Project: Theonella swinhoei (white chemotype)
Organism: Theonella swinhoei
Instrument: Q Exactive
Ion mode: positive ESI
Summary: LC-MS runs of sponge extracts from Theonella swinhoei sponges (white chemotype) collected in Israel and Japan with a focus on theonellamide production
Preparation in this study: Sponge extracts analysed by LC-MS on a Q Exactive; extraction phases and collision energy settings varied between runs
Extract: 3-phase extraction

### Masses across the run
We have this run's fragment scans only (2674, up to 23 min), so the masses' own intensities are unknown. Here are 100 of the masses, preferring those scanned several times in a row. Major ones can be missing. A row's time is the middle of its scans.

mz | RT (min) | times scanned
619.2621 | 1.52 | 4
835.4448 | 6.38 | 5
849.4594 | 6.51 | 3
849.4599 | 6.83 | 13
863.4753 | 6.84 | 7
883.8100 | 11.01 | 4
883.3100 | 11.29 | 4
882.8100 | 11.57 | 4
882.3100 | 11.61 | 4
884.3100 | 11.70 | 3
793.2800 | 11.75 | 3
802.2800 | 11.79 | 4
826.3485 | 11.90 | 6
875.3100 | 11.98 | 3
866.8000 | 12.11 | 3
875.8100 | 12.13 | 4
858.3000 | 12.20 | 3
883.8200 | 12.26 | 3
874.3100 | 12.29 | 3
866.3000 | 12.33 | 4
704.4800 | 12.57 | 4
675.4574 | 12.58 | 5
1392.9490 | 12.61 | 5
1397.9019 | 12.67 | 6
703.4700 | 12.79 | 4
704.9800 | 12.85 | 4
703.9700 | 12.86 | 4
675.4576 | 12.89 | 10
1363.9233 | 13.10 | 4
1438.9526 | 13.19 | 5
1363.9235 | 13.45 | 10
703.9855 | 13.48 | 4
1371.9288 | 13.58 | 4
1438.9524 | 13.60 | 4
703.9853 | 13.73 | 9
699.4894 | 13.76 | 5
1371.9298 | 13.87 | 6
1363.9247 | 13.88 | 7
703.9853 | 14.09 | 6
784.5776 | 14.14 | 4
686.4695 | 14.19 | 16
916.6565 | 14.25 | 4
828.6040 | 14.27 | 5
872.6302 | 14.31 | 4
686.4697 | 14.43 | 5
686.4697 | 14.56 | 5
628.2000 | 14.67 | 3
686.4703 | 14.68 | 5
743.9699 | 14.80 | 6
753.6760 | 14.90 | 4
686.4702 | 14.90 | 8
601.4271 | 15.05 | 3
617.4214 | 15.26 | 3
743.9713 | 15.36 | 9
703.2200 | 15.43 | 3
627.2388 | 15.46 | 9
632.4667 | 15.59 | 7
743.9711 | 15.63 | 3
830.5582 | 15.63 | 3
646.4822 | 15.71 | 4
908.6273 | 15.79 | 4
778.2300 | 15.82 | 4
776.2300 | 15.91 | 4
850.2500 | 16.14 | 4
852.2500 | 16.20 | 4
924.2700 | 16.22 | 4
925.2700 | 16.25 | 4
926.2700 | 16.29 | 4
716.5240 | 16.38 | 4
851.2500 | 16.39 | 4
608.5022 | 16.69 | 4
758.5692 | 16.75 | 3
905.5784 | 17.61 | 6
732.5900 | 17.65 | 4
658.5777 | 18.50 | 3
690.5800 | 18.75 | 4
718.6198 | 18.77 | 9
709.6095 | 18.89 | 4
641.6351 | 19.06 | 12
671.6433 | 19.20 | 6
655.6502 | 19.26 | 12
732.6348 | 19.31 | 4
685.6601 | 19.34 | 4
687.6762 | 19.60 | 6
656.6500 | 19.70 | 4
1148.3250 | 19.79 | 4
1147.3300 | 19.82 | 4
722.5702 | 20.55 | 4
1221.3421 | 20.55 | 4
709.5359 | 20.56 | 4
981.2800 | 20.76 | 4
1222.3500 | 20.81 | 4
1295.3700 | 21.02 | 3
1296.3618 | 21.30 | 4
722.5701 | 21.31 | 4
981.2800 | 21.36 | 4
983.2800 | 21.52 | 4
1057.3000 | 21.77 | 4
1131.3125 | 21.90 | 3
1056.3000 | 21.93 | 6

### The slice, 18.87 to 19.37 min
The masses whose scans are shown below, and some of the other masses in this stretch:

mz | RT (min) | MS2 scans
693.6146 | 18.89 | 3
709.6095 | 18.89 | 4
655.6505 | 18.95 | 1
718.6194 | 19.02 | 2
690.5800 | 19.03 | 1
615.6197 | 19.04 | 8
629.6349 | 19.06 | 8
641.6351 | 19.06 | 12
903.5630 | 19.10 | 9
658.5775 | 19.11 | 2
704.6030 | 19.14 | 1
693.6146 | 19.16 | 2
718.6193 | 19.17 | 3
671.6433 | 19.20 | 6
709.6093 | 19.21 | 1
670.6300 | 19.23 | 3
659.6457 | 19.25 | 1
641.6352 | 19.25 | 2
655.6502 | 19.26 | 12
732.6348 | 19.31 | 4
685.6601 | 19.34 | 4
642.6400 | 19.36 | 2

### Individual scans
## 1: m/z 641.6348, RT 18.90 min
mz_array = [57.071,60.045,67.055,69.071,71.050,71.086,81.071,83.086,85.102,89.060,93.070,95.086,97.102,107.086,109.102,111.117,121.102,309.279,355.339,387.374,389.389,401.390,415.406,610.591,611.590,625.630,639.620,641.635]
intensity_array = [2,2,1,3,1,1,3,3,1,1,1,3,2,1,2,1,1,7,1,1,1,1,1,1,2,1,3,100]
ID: Fragments with one fitting formula: 111.117 C8H15+, 109.102 C8H13+, 107.086 C8H11+, 97.102 C7H13+, 95.086 C7H11+, 93.070 C7H9+, 89.060 C4H9O2+, 85.102 C6H13+, 83.086 C6H11+, 81.071 C6H9+, 71.086 C5H11+, 71.050 C4H7O+, 69.071 C5H9+, 67.055 C5H7+, 57.071 C4H9+. No formula scored well. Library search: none.

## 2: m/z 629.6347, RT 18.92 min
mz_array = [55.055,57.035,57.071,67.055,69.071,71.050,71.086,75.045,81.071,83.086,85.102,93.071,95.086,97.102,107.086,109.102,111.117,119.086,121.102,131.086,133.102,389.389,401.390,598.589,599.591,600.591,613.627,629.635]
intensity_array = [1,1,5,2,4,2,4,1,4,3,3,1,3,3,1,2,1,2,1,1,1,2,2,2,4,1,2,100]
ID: Fragments with one fitting formula: 133.102 C10H13+, 131.086 C10H11+, 119.086 C9H11+, 111.117 C8H15+, 109.102 C8H13+, 107.086 C8H11+, 97.102 C7H13+, 95.086 C7H11+, 93.071 C7H9+, 85.102 C6H13+, 83.086 C6H11+, 81.071 C6H9+, 75.045 C3H7O2+, 71.086 C5H11+, 71.050 C4H7O+, 69.071 C5H9+, 67.055 C5H7+, 57.071 C4H9+, 55.055 C4H7+. Candidate ion formulas, none certain: C42H81N2O+ 0.31. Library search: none.

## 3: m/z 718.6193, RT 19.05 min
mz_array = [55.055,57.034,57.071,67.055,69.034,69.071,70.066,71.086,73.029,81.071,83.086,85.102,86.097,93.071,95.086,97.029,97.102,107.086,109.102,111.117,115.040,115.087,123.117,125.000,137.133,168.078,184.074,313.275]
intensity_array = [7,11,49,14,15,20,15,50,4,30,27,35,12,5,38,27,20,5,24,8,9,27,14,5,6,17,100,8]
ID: Fragments with one fitting formula: 137.133 C10H17+, 123.117 C9H15+, 115.087 C5H11N2O+, 115.040 C5H7O3+, 111.117 C8H15+, 109.102 C8H13+, 97.102 C7H13+, 97.029 C5H5O2+, 95.086 C7H11+, 86.097 C5H12N+, 85.102 C6H13+, 83.086 C6H11+, 81.071 C6H9+, 71.086 C5H11+, 70.066 C4H8N+, 69.071 C5H9+, 69.034 C4H5O+, 67.055 C5H7+, 57.071 C4H9+, 57.034 C3H5O+. No formula scored well. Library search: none.

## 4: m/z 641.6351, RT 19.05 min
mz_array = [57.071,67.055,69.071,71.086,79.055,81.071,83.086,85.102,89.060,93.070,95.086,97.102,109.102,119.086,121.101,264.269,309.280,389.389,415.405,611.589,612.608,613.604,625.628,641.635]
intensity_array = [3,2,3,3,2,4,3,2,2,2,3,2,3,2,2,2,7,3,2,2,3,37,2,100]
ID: Fragments with one fitting formula: 109.102 C8H13+, 95.086 C7H11+, 85.102 C6H13+, 83.086 C6H11+, 81.071 C6H9+, 71.086 C5H11+, 69.071 C5H9+, 67.055 C5H7+, 57.071 C4H9+. Candidate ion formulas, none certain: C43H81N2O+ 0.24. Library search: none.

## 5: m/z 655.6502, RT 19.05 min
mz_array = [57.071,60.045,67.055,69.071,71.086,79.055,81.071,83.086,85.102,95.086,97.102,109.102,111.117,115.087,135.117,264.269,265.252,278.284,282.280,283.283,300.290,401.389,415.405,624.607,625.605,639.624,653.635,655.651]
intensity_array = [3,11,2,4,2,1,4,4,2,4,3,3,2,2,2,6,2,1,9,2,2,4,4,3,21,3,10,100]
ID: Fragments with one fitting formula: 135.117 C10H15+, 115.087 C5H11N2O+, 111.117 C8H15+, 109.102 C8H13+, 97.102 C7H13+, 95.086 C7H11+, 85.102 C6H13+, 83.086 C6H11+, 81.071 C6H9+, 79.055 C6H7+, 71.086 C5H11+, 69.071 C5H9+, 67.055 C5H7+, 60.045 C2H6NO+. Candidate ion formulas, none certain: C44H83N2O+ 0.38. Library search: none.

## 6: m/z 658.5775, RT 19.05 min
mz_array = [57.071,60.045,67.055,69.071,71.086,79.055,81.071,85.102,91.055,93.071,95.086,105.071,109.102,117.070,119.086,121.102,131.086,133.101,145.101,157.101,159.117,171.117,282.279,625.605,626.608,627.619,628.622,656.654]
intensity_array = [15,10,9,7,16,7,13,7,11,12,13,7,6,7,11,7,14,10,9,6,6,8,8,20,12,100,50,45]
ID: Fragments with one fitting formula: 171.117 C13H15+, 159.117 C12H15+, 157.101 C12H13+, 145.101 C11H13+, 133.101 C10H13+, 131.086 C10H11+, 119.086 C9H11+, 117.070 C9H9+, 109.102 C8H13+, 105.071 C8H9+, 95.086 C7H11+, 93.071 C7H9+, 91.055 C7H7+, 85.102 C6H13+, 81.071 C6H9+, 79.055 C6H7+, 71.086 C5H11+, 69.071 C5H9+, 67.055 C5H7+, 60.045 C2H6NO+. No formula scored well. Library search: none.

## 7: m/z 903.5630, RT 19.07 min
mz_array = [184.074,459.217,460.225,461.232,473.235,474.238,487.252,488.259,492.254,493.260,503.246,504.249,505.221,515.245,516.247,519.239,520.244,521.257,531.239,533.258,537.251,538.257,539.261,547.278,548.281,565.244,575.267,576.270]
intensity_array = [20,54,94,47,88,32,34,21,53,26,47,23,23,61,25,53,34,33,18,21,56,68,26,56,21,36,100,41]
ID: C55H75N4O7+; most likely C55H74N4O7 as [M+H]+. No structure assigned. Class: Tetrapyrroles and derivatives.
Ranked candidates for C55H74N4O7 [M+H]+:
- 0.12 C=Cc1c(C)c2cc3nc(c4c5nc(cc6[nH]c(cc1[nH]2)c(C)c6CC)C(C)=C5C(=O)OC4(O)C(=O)OC)C(CCC(=O)OCC=C(C)CCCC(C)CCCC(C)CCCC(C)C)C3C
- 0.04 C=Cc1c(C)c2cc3nc(c4c5nc(cc6[nH]c(cc1[nH]2)c(C)c6CC)C(C)=C5C1(O)OOC41C(=O)OC)C(CCC(=O)OCC=C(C)CCCC(C)CCCC(C)CCCC(C)C)C3C
- 0.84 none of these
Annotated peaks:
- 460.225: C27H30N3O4+
- 461.232: C24H33N2O7+
- 487.252: C32H31N4O+
- 492.254: C33H34NO3+
- 505.221: C28H31N3O6+•
- 533.258: C33H33N4O3+
- 537.251: C32H33N4O4+
- 538.257: C29H36N3O7+
- 575.267: C35H35N4O4+

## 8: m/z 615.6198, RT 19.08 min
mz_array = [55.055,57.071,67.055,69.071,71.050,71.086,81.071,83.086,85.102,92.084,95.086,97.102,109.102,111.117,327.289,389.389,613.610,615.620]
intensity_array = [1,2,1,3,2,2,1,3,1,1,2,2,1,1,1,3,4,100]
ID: Fragments with one fitting formula: 111.117 C8H15+, 109.102 C8H13+, 97.102 C7H13+, 95.086 C7H11+, 85.102 C6H13+, 83.086 C6H11+, 81.071 C6H9+, 71.086 C5H11+, 71.050 C4H7O+, 69.071 C5H9+, 67.055 C5H7+, 55.055 C4H7+. No formula scored well. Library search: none.

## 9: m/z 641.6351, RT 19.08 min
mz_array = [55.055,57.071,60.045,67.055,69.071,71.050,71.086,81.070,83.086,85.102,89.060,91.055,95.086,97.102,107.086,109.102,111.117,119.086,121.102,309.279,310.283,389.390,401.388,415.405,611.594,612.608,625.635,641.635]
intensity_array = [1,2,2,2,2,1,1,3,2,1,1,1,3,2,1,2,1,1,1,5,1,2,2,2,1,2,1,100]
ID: Fragments with one fitting formula: 119.086 C9H11+, 111.117 C8H15+, 109.102 C8H13+, 107.086 C8H11+, 97.102 C7H13+, 95.086 C7H11+, 91.055 C7H7+, 89.060 C4H9O2+, 85.102 C6H13+, 83.086 C6H11+, 81.070 C6H9+, 71.086 C5H11+, 71.050 C4H7O+, 69.071 C5H9+, 67.055 C5H7+, 60.045 C2H6NO+, 57.071 C4H9+. No formula scored well. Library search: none.

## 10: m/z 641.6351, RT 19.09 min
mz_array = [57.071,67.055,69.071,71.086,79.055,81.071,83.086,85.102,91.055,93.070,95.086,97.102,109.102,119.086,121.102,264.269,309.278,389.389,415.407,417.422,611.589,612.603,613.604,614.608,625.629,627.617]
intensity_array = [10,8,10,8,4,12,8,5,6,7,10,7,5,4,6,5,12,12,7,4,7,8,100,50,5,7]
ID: Fragments with one fitting formula: 97.102 C7H13+, 95.086 C7H11+, 93.070 C7H9+, 91.055 C7H7+, 83.086 C6H11+, 81.071 C6H9+, 71.086 C5H11+, 69.071 C5H9+, 67.055 C5H7+, 57.071 C4H9+. No formula scored well. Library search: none.

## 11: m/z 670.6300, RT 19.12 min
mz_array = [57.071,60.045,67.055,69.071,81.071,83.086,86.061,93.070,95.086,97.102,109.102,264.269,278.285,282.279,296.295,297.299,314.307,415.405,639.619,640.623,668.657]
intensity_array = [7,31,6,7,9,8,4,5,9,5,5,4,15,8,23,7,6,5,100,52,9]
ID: Likely the lipid Cer 41:0;O4 (C41H83NO5, [M+H]+).
Annotated peaks:
- 57.071: C4H9+
- 60.045: C2H6NO+
- 67.055: C5H7+
- 69.071: C5H9+
- 81.071: C6H9+
- 83.086: C6H11+
- 86.061: C4H8NO+
- 93.070: C7H9+
- 95.086: C7H11+
- 97.102: C7H13+
- 109.102: C8H13+
- 264.269: C18H34N+
- 278.285: C19H36N+
- 282.279: C18H36NO+
- 296.295: C19H38NO+
- 314.307: C19H40NO2+

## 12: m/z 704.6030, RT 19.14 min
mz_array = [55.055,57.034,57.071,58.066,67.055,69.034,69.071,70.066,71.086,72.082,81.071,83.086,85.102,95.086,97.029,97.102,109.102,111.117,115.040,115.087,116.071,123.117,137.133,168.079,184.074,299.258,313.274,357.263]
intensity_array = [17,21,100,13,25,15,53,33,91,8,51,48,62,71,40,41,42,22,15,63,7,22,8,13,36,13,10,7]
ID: Formula only (level 4): ion C40H82NO8+; adduct uncertain.
Annotated peaks:
- 55.055: C4H7+
- 57.034: C3H5O+
- 57.071: C4H9+
- 58.066: C3H8N+
- 67.055: C5H7+
- 69.034: C4H5O+
- 69.071: C5H9+
- 70.066: C4H8N+
- 71.086: C5H11+
- 72.082: C4H10N+
- 81.071: C6H9+
- 83.086: C6H11+
- 85.102: C6H13+
- 95.086: C7H11+
- 97.029: C5H5O2+
- 97.102: C7H13+
- 109.102: C8H13+
- 111.117: C8H15+
- 115.040: C5H7O3+
- 116.071: C5H10NO2+
- 123.117: C9H15+
- 137.133: C10H17+
- 168.079: C9H12O3+•
- 299.258: C18H35O3+
- 313.274: C19H37O3+
- 357.263: C20H37O5+

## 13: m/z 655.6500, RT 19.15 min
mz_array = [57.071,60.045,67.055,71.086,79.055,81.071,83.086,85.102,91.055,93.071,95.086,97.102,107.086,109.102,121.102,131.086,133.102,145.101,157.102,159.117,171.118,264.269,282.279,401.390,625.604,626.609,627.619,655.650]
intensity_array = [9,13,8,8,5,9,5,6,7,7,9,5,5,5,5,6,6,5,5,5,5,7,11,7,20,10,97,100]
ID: Fragments with one fitting formula: 171.118 C13H15+, 133.102 C10H13+, 131.086 C10H11+, 109.102 C8H13+, 107.086 C8H11+, 97.102 C7H13+, 95.086 C7H11+, 93.071 C7H9+, 91.055 C7H7+, 85.102 C6H13+, 83.086 C6H11+, 81.071 C6H9+, 79.055 C6H7+, 71.086 C5H11+, 67.055 C5H7+. Candidate ion formulas, none certain: C44H83N2O+ 0.46. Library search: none.

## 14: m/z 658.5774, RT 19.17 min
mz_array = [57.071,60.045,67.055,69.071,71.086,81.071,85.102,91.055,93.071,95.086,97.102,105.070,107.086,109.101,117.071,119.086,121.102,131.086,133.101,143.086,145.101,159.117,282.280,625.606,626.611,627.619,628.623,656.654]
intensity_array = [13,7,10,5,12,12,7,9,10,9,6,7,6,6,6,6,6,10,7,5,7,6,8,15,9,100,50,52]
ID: Fragments with one fitting formula: 159.117 C12H15+, 145.101 C11H13+, 143.086 C11H11+, 133.101 C10H13+, 131.086 C10H11+, 119.086 C9H11+, 117.071 C9H9+, 109.101 C8H13+, 107.086 C8H11+, 105.070 C8H9+, 97.102 C7H13+, 95.086 C7H11+, 93.071 C7H9+, 91.055 C7H7+, 85.102 C6H13+, 81.071 C6H9+, 71.086 C5H11+, 69.071 C5H9+, 67.055 C5H7+, 60.045 C2H6NO+. No formula scored well. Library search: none.

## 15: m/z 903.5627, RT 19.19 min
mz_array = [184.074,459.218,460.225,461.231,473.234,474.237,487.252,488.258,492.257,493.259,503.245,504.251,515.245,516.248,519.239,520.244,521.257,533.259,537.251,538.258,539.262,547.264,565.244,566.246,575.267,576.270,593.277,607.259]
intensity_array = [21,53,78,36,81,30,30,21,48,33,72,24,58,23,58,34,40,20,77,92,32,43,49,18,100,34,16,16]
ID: C55H75N4O7+; most likely C55H74N4O7 as [M+H]+. No structure assigned. Class: Tetrapyrroles and derivatives.
Ranked candidates for C55H74N4O7 [M+H]+:
- 0.12 C=Cc1c(C)c2cc3nc(c4c5nc(cc6[nH]c(cc1[nH]2)c(C)c6CC)C(C)=C5C(=O)OC4(O)C(=O)OC)C(CCC(=O)OCC=C(C)CCCC(C)CCCC(C)CCCC(C)C)C3C
- 0.04 C=Cc1c(C)c2cc3nc(c4c5nc(cc6[nH]c(cc1[nH]2)c(C)c6CC)C(C)=C5C1(O)OOC41C(=O)OC)C(CCC(=O)OCC=C(C)CCCC(C)CCCC(C)CCCC(C)C)C3C
- 0.84 none of these
Annotated peaks:
- 460.225: C27H30N3O4+
- 487.252: C32H31N4O+
- 488.258: C29H34N3O4+
- 520.244: C29H34N3O6+
- 537.251: C32H33N4O4+
- 538.258: C29H36N3O7+
- 575.267: C35H35N4O4+
- 593.277: C35H37N4O5+
- 607.259: C35H35N4O6+

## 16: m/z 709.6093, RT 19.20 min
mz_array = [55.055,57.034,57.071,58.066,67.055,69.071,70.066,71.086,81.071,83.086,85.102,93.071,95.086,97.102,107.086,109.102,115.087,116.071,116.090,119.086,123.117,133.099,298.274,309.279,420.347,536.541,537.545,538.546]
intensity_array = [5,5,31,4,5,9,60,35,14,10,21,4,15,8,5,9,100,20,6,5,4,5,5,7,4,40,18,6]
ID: Ion formula probably C42H81N2O6+.
Annotated peaks:
- 55.055: C4H7+
- 57.034: C3H5O+
- 57.071: C4H9+
- 58.066: C3H8N+
- 67.055: C5H7+
- 69.071: C5H9+
- 70.066: C4H8N+
- 71.086: C5H11+
- 81.071: C6H9+
- 83.086: C6H11+
- 85.102: C6H13+
- 93.071: C7H9+
- 95.086: C7H11+
- 97.102: C7H13+
- 107.086: C8H11+
- 109.102: C8H13+
- 115.087: C5H11N2O+
- 116.071: C5H10NO2+
- 119.086: C9H11+
- 123.117: C9H15+
- 133.099: C5H13N2O2+
- 298.274: C18H36NO2+
- 309.279: C20H37O2+
- 536.541: C35H70NO2+

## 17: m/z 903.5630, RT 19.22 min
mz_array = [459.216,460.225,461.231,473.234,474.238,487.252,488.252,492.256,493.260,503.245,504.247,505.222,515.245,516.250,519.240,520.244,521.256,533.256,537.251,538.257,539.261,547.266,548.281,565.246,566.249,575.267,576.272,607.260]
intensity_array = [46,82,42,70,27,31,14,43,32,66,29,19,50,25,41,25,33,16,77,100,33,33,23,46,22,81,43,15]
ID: C55H75N4O7+; most likely C55H74N4O7 as [M+H]+. No structure assigned. Class: Tetrapyrroles and derivatives.
Ranked candidates for C55H74N4O7 [M+H]+:
- 0.12 C=Cc1c(C)c2cc3nc(c4c5nc(cc6[nH]c(cc1[nH]2)c(C)c6CC)C(C)=C5C(=O)OC4(O)C(=O)OC)C(CCC(=O)OCC=C(C)CCCC(C)CCCC(C)CCCC(C)C)C3C
- 0.04 C=Cc1c(C)c2cc3nc(c4c5nc(cc6[nH]c(cc1[nH]2)c(C)c6CC)C(C)=C5C1(O)OOC41C(=O)OC)C(CCC(=O)OCC=C(C)CCCC(C)CCCC(C)CCCC(C)C)C3C
- 0.84 none of these
Annotated peaks:
- 460.225: C27H30N3O4+
- 461.231: C24H33N2O7+
- 492.256: C33H34NO3+
- 505.222: C28H31N3O6+•
- 520.244: C29H34N3O6+
- 537.251: C32H33N4O4+
- 538.257: C29H36N3O7+
- 548.281: C36H38NO4+
- 565.246: C33H33N4O5+
- 575.267: C35H35N4O4+
- 576.272: C32H38N3O7+
- 607.260: C35H35N4O6+

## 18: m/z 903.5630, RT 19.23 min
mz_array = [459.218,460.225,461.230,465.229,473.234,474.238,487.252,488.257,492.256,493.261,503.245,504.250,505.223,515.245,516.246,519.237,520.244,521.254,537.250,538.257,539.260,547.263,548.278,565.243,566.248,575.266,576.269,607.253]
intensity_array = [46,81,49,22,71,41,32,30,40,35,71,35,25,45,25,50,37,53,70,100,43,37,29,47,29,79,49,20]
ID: C55H75N4O7+; most likely C55H74N4O7 as [M+H]+. No structure assigned. Class: Tetrapyrroles and derivatives.
Ranked candidates for C55H74N4O7 [M+H]+:
- 0.12 C=Cc1c(C)c2cc3nc(c4c5nc(cc6[nH]c(cc1[nH]2)c(C)c6CC)C(C)=C5C(=O)OC4(O)C(=O)OC)C(CCC(=O)OCC=C(C)CCCC(C)CCCC(C)CCCC(C)C)C3C
- 0.04 C=Cc1c(C)c2cc3nc(c4c5nc(cc6[nH]c(cc1[nH]2)c(C)c6CC)C(C)=C5C1(O)OOC41C(=O)OC)C(CCC(=O)OCC=C(C)CCCC(C)CCCC(C)CCCC(C)C)C3C
- 0.84 none of these
Annotated peaks:
- 460.225: C27H30N3O4+
- 461.230: C24H33N2O7+
- 488.257: C29H34N3O4+
- 492.256: C33H34NO3+
- 519.237: C29H33N3O6+•
- 520.244: C29H34N3O6+
- 537.250: C32H33N4O4+
- 538.257: C29H36N3O7+
- 547.263: C35H35N2O4+
- 548.278: C31H38N3O6+
- 575.266: C35H35N4O4+

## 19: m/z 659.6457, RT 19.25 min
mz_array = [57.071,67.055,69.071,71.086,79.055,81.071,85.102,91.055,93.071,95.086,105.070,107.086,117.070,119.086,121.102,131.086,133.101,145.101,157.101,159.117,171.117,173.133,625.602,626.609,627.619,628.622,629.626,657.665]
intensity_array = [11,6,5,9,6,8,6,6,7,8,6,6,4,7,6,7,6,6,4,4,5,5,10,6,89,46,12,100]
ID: Fragments with one fitting formula: 173.133 C13H17+, 145.101 C11H13+, 133.101 C10H13+, 131.086 C10H11+, 119.086 C9H11+, 107.086 C8H11+, 105.070 C8H9+, 95.086 C7H11+, 93.071 C7H9+, 91.055 C7H7+, 85.102 C6H13+, 81.071 C6H9+, 79.055 C6H7+, 71.086 C5H11+, 69.071 C5H9+, 67.055 C5H7+, 57.071 C4H9+. No formula scored well. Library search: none.

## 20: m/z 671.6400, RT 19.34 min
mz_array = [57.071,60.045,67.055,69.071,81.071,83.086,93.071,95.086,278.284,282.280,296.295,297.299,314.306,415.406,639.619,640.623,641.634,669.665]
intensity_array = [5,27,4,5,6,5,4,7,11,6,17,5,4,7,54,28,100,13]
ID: Likely the lipid Cer 41:0;O4 (C41H83NO5, [M+H]+). What was isolated is the M+1 isotope of that ion.

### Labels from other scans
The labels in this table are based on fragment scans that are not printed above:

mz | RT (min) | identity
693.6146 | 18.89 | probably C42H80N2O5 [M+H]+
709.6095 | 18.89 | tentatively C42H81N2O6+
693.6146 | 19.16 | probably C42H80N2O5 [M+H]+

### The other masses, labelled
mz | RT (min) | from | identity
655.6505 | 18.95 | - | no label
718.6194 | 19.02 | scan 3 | no label
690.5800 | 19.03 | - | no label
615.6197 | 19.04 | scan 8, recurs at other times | no label (perhaps background, or a peak's tail)
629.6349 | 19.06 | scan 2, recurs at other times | no label (perhaps background, or a peak's tail)
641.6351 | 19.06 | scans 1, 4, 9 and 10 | no label
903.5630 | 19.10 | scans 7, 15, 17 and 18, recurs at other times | probably C55H74N4O7 [M+H]+ (perhaps background, or a peak's tail)
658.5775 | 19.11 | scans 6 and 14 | no label
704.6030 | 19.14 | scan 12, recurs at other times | C40H82NO8+ (perhaps background, or a peak's tail)
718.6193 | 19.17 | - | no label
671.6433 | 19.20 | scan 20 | perhaps an isotope peak of C41H84NO5+
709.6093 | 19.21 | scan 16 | tentatively C42H81N2O6+
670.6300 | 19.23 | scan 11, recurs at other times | likely Cer 41:0;O4, C41H83NO5 [M+H]+ (perhaps background, or a peak's tail)
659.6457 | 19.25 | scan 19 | no label
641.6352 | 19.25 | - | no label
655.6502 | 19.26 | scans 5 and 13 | no label
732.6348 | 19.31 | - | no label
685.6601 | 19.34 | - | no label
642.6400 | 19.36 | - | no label